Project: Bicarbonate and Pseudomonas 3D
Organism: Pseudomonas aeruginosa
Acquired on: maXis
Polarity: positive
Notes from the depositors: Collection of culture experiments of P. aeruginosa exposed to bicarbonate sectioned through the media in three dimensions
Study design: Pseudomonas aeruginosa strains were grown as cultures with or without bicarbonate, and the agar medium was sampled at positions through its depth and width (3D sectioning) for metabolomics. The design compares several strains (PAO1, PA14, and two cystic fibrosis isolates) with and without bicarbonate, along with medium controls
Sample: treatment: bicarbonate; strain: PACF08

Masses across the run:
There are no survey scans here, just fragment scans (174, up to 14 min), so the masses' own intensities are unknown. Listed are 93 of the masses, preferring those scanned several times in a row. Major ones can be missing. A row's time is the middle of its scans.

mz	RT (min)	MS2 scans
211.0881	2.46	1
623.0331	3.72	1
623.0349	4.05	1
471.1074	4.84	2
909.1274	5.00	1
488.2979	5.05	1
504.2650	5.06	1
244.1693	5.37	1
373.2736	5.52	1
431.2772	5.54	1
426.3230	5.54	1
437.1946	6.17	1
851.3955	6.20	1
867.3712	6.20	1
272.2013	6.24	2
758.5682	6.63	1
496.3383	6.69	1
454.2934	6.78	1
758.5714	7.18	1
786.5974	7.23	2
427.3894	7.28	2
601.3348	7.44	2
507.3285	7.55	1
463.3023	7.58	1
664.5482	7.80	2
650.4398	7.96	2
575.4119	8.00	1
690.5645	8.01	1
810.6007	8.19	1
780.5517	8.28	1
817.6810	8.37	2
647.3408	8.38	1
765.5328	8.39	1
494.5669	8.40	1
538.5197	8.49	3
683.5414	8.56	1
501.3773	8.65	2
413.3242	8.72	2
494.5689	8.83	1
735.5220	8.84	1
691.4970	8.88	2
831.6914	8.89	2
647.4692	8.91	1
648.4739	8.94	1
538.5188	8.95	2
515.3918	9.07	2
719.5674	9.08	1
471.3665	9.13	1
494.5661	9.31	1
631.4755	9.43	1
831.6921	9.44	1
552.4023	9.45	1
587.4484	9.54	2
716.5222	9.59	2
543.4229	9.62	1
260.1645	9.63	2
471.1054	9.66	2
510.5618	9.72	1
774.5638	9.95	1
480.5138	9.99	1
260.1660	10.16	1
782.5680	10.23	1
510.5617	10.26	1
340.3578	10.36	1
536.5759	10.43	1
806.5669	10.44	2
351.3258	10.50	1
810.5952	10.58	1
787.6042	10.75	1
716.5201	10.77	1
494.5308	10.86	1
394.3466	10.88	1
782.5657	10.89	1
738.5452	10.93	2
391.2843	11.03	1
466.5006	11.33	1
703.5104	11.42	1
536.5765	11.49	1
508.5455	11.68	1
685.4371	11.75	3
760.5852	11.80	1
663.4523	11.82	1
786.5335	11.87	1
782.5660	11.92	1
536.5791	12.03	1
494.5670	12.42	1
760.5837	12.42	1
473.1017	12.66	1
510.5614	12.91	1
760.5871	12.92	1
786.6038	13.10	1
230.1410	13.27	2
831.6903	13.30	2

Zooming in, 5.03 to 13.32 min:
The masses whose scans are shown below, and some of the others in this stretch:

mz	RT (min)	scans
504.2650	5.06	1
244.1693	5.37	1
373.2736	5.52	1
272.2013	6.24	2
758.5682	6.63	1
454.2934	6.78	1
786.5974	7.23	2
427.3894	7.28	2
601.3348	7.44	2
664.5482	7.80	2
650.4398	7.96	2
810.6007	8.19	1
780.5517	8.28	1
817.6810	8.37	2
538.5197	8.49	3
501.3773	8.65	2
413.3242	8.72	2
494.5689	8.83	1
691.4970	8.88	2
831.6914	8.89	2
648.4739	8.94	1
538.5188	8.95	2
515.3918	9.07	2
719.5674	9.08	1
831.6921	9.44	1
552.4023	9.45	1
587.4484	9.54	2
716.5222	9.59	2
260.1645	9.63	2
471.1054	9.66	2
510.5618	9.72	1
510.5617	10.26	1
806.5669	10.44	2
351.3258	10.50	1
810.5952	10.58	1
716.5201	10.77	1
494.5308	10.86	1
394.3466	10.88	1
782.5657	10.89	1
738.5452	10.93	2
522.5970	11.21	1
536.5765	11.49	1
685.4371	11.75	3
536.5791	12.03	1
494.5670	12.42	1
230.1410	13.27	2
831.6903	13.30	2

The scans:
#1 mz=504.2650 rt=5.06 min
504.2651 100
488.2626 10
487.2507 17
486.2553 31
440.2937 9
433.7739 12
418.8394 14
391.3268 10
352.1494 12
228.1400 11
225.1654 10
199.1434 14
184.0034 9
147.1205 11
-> Precursor loses H2O to 486.2553.

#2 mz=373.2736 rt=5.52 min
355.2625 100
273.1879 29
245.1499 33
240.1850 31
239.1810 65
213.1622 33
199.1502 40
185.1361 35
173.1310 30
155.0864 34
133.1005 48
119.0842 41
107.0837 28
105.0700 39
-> Precursor loses H2O to 355.2625. Composition C24H37O3+; not identified further. Much of the strong signal is not assigned to this ion.

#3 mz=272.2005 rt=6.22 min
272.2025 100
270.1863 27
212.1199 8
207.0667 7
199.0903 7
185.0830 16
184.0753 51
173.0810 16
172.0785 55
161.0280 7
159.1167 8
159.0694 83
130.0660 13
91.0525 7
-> Fragments with one fitting formula: 159.1167 C12H15+, 130.0660 C9H8N+. Commonly read as 130.0660 (indole methylene), though other structures fit.

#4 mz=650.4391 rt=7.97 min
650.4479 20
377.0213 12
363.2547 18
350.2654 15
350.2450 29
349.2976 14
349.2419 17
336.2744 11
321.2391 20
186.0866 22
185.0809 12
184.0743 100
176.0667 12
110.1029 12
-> Probably PC 25:1;O, C33H64NO9P, as [M+H]+. (p = 0.74)

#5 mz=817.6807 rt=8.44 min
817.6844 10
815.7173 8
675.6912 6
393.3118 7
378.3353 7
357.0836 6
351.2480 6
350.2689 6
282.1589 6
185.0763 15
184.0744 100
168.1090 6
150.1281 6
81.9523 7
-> Tentatively the lipid PC O-38:2 (C46H90NO7P, [M+NH4]+). (p = 0.57)

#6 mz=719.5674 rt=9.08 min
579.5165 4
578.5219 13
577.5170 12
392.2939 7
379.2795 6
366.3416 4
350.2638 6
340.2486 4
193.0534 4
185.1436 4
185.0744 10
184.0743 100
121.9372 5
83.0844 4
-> Ion formula probably C39H80N2O7P+. (p = 0.57)

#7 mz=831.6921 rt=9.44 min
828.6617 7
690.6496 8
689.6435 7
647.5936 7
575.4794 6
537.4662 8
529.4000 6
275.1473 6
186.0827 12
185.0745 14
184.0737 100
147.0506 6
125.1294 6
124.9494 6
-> Fragments: 690.6496 C41H89NO4P+, 575.4794 C33H68O5P+, 184.0737 C5H15NO4P+. Ion formula probably C47H96N2O7P+.

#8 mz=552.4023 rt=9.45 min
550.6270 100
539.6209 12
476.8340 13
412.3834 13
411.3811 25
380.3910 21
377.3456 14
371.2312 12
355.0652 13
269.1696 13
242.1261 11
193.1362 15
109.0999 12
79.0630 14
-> Precursor loses C2H8NO4P to 411.3811. Ion formula probably C28H59NO7P+.

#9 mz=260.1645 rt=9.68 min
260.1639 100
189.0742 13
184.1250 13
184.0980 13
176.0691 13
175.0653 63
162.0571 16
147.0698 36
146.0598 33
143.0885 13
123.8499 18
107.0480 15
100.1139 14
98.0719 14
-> Fragment formulas: 146.0598 C9H8NO+, 107.0480 C7H7O+. Composition C16H22NO2+; not identified further. Much of the strong signal is not assigned to this ion.

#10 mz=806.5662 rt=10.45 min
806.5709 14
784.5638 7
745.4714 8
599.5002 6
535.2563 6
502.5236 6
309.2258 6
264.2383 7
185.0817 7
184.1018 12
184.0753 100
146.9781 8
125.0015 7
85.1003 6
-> Probably PC 38:6, C46H80NO8P, as [M+H]+. (p = 0.74)

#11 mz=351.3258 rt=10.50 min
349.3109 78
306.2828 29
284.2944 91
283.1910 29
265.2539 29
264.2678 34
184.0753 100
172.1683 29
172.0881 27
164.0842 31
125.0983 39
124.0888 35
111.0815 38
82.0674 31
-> Fragments with one fitting formula: 111.0815 C7H11O+.

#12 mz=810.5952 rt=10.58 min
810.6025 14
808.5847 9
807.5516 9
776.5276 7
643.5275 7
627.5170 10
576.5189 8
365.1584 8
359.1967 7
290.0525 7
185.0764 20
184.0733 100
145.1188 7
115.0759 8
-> Tentatively the lipid PC 38:4 (C46H84NO8P, [M+H]+). (p = 0.64)

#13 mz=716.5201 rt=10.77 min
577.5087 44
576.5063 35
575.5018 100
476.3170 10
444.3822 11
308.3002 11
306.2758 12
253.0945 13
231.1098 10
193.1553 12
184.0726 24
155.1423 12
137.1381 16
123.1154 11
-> Precursor loses C2H8NO4P to 575.5018. Ion formula probably C39H75NO8P+. (p = 0.81) Class: Glycerophospholipids.

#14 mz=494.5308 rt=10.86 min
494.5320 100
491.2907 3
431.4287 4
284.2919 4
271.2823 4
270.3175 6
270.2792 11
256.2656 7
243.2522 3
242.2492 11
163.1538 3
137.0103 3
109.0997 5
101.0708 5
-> Fragments with one fitting formula: 163.1538 C6H19N4O+, 101.0708 C4H9N2O+.

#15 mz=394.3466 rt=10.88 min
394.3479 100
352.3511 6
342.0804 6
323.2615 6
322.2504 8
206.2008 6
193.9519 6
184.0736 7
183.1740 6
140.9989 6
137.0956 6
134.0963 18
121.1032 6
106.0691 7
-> Fragments with one fitting formula: 134.0963 C9H12N+.

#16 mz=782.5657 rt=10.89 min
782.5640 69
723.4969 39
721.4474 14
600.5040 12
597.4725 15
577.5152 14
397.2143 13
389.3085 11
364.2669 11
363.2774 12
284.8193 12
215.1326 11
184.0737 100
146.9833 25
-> Fragments: 723.4969 C39H73NaO8P+, 146.9833 C4H4O4P+. Ion formula probably C42H82NNaO8P+. (p = 0.66) Class: Glycerophospholipids.

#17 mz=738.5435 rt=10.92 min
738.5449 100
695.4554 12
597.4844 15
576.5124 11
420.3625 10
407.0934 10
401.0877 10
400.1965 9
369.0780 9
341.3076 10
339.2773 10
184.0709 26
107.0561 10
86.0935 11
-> Ion formula probably C42H77NO7P+.

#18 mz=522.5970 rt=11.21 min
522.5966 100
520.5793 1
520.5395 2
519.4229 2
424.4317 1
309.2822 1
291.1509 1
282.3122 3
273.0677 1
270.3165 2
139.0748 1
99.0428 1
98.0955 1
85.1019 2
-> Ion formula probably C36H76N+.

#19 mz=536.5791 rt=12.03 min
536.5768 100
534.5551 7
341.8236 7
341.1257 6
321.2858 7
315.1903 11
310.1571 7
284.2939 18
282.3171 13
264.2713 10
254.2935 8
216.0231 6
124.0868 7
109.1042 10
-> Ion formula probably C36H74NO+. A better scan would help confirm this.

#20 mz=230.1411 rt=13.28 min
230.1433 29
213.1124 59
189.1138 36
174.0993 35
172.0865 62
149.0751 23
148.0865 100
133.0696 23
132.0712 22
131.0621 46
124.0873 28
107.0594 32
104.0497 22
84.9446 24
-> Ion formula probably C12H16N5+. This spectrum alone may not be enough to confirm it. Much of the strong signal is not assigned to this ion.

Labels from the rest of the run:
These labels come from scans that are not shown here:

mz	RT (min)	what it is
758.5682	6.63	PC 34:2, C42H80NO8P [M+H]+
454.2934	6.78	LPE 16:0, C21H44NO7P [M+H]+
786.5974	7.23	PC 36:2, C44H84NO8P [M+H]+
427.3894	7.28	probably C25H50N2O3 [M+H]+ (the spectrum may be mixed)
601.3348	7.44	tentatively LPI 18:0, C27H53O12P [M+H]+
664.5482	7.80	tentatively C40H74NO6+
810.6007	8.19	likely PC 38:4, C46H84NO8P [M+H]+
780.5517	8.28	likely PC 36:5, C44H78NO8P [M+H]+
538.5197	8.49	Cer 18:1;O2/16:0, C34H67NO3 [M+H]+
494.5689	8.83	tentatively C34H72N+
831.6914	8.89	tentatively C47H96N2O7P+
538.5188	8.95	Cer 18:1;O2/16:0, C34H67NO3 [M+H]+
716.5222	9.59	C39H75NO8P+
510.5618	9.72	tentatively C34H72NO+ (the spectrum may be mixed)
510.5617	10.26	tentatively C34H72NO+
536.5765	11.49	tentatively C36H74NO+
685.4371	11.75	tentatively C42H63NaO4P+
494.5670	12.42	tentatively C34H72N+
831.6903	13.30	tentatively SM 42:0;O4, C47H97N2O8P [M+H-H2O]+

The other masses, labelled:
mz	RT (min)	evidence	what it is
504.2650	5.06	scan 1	unassigned
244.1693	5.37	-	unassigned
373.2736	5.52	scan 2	probably C24H37O3+ (the spectrum may be mixed)
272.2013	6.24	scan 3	unassigned
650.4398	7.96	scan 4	likely PC 25:1;O, C33H64NO9P [M+H]+
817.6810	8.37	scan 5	tentatively PC O-38:2, C46H90NO7P [M+NH4]+
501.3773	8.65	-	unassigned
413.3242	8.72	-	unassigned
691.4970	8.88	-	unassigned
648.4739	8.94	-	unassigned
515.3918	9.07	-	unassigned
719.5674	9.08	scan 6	tentatively C39H80N2O7P+
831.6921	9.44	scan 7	tentatively C47H96N2O7P+
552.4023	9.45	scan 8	tentatively C28H59NO7P+
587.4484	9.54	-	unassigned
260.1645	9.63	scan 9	probably C16H22NO2+ (the spectrum may be mixed)
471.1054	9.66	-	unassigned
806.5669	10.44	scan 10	likely PC 38:6, C46H80NO8P [M+H]+
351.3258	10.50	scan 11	unassigned
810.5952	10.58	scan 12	tentatively PC 38:4, C46H84NO8P [M+H]+
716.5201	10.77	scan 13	tentatively C39H75NO8P+
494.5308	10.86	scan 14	unassigned
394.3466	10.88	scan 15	unassigned
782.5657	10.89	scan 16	tentatively C42H82NNaO8P+
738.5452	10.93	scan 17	tentatively C42H77NO7P+
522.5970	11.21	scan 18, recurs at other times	tentatively C36H76N+ (perhaps background, or a peak's tail)
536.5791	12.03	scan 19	tentatively C36H74NO+
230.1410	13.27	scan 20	tentatively C12H16N5+ (the spectrum may be mixed)